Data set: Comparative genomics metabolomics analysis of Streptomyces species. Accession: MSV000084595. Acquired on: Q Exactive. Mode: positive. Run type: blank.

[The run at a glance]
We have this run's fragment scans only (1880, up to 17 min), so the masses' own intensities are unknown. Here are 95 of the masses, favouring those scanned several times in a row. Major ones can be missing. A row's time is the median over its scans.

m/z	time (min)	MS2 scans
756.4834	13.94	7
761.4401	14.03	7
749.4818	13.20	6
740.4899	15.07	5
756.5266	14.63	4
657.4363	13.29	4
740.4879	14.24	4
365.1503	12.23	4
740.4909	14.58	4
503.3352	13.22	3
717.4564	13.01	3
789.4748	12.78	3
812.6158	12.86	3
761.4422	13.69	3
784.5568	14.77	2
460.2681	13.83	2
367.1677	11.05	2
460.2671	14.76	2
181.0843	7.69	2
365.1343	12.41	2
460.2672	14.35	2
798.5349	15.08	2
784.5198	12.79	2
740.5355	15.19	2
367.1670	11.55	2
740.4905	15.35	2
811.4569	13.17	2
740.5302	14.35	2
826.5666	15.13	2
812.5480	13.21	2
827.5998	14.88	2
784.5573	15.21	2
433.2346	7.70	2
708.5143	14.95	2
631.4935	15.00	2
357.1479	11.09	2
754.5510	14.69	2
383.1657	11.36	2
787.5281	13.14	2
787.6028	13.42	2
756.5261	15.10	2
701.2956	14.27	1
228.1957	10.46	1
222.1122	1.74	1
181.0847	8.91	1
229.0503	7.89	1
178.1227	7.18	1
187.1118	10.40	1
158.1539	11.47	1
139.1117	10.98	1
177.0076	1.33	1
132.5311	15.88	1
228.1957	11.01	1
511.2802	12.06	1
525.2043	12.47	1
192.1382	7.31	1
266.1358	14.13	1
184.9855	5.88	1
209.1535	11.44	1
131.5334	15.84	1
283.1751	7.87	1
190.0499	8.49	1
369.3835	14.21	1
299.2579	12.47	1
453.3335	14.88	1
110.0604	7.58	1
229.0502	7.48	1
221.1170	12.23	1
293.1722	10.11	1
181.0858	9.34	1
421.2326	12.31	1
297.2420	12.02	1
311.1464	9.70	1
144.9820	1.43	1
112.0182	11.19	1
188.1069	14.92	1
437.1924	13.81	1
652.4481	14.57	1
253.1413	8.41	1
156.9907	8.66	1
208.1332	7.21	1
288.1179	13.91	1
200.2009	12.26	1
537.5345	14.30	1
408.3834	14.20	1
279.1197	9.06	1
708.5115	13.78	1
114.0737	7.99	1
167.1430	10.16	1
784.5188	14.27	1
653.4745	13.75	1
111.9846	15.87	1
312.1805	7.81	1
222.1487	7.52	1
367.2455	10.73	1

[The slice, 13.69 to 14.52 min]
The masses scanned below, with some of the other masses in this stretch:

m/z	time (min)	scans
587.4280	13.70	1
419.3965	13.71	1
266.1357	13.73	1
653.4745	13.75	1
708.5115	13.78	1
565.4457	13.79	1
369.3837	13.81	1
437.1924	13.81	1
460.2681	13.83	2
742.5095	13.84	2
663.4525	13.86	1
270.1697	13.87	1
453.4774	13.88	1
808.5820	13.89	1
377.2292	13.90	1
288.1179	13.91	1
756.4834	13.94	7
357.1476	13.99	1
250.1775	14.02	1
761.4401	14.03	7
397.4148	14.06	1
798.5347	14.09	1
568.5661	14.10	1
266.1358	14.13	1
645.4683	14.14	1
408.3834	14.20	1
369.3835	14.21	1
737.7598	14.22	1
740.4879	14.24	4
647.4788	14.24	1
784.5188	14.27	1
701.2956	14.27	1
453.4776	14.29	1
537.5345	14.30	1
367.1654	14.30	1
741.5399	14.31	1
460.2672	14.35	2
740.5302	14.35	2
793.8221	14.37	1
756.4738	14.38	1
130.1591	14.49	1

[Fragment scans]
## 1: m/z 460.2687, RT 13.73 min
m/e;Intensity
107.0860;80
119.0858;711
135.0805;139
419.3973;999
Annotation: By mass alone: 135.0805 C9H11O+, 119.0858 C9H11+, 107.0860 C8H11+. Formula: undetermined. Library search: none.

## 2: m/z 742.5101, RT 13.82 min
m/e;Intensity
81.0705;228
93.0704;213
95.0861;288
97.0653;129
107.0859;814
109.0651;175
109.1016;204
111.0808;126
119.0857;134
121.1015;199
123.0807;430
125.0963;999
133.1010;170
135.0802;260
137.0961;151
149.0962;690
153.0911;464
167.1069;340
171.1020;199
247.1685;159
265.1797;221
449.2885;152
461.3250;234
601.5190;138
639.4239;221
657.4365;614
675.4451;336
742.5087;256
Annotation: Tentatively Nigericin, COC1CC(CC2CCC(C)C(C(C)C(=O)O)O2)OC2(OC(C)(C3CCC(C)(C4OC(C5OC(O)(CO)C(C)CC5C)CC4C)O3)CC2C)C1C (C40H68O11, [M+NH4]+). (p = 0.53).
Structure candidates for C40H68O11 [M+NH4]+, most likely first:
53% Nigericin, COC1CC(CC2CCC(C)C(C(C)C(=O)O)O2)OC2(OC(C)(C3CCC(C)(C4OC(C5OC(O)(CO)C(C)CC5C)CC4C)O3)CC2C)C1C
12% Abierixin, COC1CC(CC(O)CCC(C)C=C(C)C(=O)O)OC2(OC(C)(C3CCC(C)(C4OC(C5OC(O)(CO)C(C)CC5C)CC4C)O3)CC2C)C1C
4% CC1CC(C)C(O)(CO)OC1C1CC(C)C(C2(C)CCC(C3(C)CC(C)C4(OC(CC5CCC(C)C(C(C)C(=O)O)O5)CC(CO)C4C)O3)O2)O1
31% none of these

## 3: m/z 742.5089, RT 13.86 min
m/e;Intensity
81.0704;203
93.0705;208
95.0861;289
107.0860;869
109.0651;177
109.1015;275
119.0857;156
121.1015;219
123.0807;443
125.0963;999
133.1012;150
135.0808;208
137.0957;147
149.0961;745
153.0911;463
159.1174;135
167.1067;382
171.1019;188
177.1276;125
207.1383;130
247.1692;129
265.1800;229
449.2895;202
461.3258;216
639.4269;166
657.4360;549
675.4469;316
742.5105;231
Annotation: Fragments: 149.0961 C10H13O+, 125.0963 C8H13O+, 107.0860 C8H11+. Tentatively Nigericin, COC1CC(CC2CCC(C)C(C(C)C(=O)O)O2)OC2(OC(C)(C3CCC(C)(C4OC(C5OC(O)(CO)C(C)CC5C)CC4C)O3)CC2C)C1C (C40H68O11, [M+NH4]+). (p = 0.53).
Structure candidates for C40H68O11 [M+NH4]+, most likely first:
53% Nigericin, COC1CC(CC2CCC(C)C(C(C)C(=O)O)O2)OC2(OC(C)(C3CCC(C)(C4OC(C5OC(O)(CO)C(C)CC5C)CC4C)O3)CC2C)C1C
12% Abierixin, COC1CC(CC(O)CCC(C)C=C(C)C(=O)O)OC2(OC(C)(C3CCC(C)(C4OC(C5OC(O)(CO)C(C)CC5C)CC4C)O3)CC2C)C1C
4% CC1CC(C)C(O)(CO)OC1C1CC(C)C(C2(C)CCC(C3(C)CC(C)C4(OC(CC5CCC(C)C(C(C)C(=O)O)O5)CC(CO)C4C)O3)O2)O1
31% none of these

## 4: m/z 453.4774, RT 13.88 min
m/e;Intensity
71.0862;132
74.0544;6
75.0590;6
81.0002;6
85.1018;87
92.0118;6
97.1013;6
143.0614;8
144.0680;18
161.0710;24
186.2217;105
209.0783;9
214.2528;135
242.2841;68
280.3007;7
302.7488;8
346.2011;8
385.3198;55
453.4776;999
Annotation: Tentatively 1-dodecyl-3-hexadecylurea, CCCCCCCCCCCCCCCCNC(=O)NCCCCCCCCCCCC or a related isomer (C29H60N2O, [M+H]+). (p = 0.70) Class: Organic carbonic acids and derivatives.

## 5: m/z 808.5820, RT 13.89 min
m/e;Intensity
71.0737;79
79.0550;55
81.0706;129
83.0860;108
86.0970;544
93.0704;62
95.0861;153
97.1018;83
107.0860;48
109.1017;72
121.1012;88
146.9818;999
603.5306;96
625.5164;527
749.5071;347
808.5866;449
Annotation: Ion C44H84NNaO8P+, likely [M+Na]+ of C44H84NO8P; structure open. (p = 0.70)

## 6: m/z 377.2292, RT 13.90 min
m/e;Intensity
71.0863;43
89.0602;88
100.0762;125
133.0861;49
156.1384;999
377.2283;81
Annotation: By mass alone: 156.1384 C9H18NO+, 100.0762 C5H10NO+, 89.0602 C4H9O2+. Tentative formulas, best first: C17H33N2O7+, score 0.09. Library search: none.

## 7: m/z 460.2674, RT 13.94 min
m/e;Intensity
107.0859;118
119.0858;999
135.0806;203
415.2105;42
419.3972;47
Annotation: By mass alone: 135.0806 C9H11O+, 119.0858 C9H11+, 107.0859 C8H11+. Tentative formulas, best first: C24H39NNaO6+, score 0.08. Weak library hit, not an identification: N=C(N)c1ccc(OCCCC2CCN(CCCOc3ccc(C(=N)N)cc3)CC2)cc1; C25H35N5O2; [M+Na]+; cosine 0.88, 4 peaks.

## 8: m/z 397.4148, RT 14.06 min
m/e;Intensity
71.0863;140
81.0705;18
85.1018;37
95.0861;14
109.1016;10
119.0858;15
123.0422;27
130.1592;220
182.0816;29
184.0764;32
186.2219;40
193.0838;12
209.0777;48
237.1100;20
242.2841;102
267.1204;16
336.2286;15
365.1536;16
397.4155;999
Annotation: Ion C25H53N2O+, likely [M+H]+ of C25H52N2O; structure open. (p = 0.93).
Structure candidates for C25H52N2O [M+H]+, most likely first:
21% CCCCCCCCCCCCCCCCNC(=O)NCCCCCCCC (in silico)
4% 1,1,3-tris(2-ethylhexyl)urea, CCCCC(CC)CNC(=O)N(CC(CC)CCCC)CC(CC)CCCC
75% none of these

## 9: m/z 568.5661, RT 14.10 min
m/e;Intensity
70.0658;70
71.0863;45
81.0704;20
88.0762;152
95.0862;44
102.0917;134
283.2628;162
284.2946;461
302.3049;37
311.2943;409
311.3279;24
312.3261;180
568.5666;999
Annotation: Assigned ions: 312.3261 C20H42NO+, 311.2943 C20H39O2+, 284.2946 C18H38NO+. The ion is C36H74NO3+. (p = 0.99) Class: Fatty Acyls.

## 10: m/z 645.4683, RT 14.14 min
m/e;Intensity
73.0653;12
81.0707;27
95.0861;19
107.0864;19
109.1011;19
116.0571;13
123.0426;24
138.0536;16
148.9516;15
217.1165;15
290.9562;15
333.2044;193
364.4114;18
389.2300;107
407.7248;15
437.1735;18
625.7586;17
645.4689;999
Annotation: By mass alone: 109.1011 C8H13+, 95.0861 C7H11+, 73.0653 C4H9O+. Formula: undetermined. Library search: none.

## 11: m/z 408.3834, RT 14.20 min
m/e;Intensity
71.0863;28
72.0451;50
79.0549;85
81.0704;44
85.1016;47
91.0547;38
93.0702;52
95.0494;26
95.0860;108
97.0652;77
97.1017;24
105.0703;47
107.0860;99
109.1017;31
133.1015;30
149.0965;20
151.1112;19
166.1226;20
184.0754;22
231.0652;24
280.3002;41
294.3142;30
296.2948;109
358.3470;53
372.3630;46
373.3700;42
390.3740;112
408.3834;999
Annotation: Formula only (level 4): ion C26H50NO2+; adduct uncertain.

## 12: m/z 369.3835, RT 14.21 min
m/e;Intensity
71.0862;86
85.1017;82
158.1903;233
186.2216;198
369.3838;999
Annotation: Assigned ions: 186.2216 C12H28N+, 158.1903 C10H24N+, 85.1017 C6H13+, 71.0862 C5H11+. Likely 1-decyl-3-dodecylurea, CCCCCCCCCCCCNC(=O)NCCCCCCCCCC or a close isomer (C23H48N2O, [M+H]+). (p = 0.73)

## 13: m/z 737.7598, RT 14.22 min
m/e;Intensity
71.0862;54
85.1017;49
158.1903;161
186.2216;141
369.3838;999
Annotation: Appears at about the same time as scan 12, and together they fit one molecule, C23H48N2O, as [M+H]+ there and [2M+H]+ here. Tentatively 1-decyl-3-dodecylurea, CCCCCCCCCCCCNC(=O)NCCCCCCCCCC or a related isomer (C23H48N2O, [2M+H]+). (p = 0.64) Class: Organic carbonic acids and derivatives. Another ion of the same compound would help confirm this.

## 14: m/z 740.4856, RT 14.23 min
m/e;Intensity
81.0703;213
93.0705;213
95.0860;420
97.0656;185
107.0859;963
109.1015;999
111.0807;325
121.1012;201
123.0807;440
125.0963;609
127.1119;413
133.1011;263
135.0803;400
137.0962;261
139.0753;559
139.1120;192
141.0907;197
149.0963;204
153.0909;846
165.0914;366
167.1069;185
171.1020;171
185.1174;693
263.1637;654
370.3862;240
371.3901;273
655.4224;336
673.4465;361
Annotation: By mass alone: 125.0963 C8H13O+, 123.0807 C8H11O+, 109.1015 C8H13+, 107.0859 C8H11+, 95.0860 C7H11+. Formula: undetermined. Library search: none.

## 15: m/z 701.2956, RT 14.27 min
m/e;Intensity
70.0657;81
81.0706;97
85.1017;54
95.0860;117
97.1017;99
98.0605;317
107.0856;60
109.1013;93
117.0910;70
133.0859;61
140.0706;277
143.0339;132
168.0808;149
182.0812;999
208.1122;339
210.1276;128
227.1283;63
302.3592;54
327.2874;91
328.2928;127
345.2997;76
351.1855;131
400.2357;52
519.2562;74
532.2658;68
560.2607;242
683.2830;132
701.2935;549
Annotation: By mass alone: 140.0706 C7H10NO2+, 98.0605 C5H8NO+, 97.1017 C7H13+, 95.0860 C7H11+, 81.0706 C6H9+. Tentative formulas, best first: C28H49N2O18+, score 0.24. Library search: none.

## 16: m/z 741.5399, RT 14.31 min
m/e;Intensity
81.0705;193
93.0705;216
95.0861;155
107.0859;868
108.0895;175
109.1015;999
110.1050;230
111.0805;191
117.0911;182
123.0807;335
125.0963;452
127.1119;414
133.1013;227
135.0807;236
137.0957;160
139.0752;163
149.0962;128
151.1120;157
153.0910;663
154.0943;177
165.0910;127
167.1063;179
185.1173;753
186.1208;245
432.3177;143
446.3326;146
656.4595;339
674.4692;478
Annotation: By mass alone: 127.1119 C8H15O+, 125.0963 C8H13O+, 123.0807 C8H11O+, 109.1015 C8H13+, 107.0859 C8H11+. Tentative formulas, best first: C44H73N2O7+, score 0.20. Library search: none.

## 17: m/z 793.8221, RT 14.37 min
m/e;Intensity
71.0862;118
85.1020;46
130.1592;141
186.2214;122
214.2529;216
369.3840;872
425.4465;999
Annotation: By mass alone: 130.1592 C8H20N+, 71.0862 C5H11+. Formula: undetermined. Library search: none.

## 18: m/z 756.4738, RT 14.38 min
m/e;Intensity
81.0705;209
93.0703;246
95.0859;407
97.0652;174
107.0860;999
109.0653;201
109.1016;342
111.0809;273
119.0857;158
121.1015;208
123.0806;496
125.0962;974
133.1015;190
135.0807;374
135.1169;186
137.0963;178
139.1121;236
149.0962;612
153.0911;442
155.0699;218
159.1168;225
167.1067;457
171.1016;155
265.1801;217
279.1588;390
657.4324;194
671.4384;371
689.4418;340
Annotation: By mass alone: 149.0962 C10H13O+, 125.0962 C8H13O+, 123.0806 C8H11O+, 107.0860 C8H11+, 95.0859 C7H11+. Formula: undetermined. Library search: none.

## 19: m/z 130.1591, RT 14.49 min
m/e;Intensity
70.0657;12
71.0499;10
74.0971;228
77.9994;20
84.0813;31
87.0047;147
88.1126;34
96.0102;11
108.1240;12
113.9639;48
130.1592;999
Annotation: The ion is C8H20N+. (p = 0.92) Class: Organonitrogen compounds.

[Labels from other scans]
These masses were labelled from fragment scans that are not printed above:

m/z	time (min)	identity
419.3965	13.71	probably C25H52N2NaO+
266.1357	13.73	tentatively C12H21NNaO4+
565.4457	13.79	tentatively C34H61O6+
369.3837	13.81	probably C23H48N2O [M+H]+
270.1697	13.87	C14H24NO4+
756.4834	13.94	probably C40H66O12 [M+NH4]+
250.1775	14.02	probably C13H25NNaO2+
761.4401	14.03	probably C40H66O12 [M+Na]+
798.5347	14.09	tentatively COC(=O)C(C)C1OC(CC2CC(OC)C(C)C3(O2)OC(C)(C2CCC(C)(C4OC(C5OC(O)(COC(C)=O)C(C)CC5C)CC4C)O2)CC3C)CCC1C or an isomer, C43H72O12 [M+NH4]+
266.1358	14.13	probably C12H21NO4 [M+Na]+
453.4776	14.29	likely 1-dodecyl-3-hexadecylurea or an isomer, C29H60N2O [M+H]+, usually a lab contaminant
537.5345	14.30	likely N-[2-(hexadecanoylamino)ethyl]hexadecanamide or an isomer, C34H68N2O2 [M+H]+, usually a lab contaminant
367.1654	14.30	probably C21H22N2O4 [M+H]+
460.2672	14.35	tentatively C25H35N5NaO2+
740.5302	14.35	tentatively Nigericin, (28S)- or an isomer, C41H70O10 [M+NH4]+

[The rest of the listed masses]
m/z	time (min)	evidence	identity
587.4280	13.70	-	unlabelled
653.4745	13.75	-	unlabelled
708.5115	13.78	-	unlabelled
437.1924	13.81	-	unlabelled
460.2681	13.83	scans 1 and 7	unlabelled
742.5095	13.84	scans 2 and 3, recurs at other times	tentatively Nigericin, C40H68O11 [M+NH4]+ (perhaps background, or a peak's tail)
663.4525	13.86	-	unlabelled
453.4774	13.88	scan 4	tentatively 1-dodecyl-3-hexadecylurea or an isomer, C29H60N2O [M+H]+, usually a lab contaminant
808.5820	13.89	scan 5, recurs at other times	probably C44H84NO8P [M+Na]+ (perhaps background, or a peak's tail)
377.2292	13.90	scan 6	unlabelled
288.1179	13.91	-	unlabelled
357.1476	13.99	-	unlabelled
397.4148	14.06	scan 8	probably C25H52N2O [M+H]+
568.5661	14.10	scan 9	C36H74NO3+
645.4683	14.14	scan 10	unlabelled
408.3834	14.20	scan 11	C26H50NO2+
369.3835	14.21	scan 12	likely 1-decyl-3-dodecylurea or an isomer, C23H48N2O [M+H]+, usually a lab contaminant
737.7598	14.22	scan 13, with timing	probably [2M+H]+ of the molecule that gives 369.3835 (likely 1-decyl-3-dodecylurea or an isomer), usually a lab contaminant
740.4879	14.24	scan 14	unlabelled
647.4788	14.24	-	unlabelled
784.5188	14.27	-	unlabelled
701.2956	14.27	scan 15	unlabelled
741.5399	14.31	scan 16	unlabelled
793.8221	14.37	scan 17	unlabelled
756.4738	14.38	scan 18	unlabelled
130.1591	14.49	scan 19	C8H20N+

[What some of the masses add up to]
- At 14.21 min, 2 masses probably come from one molecule, likely 1-decyl-3-dodecylurea or an isomer (C23H48N2O), usually a lab contaminant: 369.3835 [M+H]+ and 737.7598 [2M+H]+.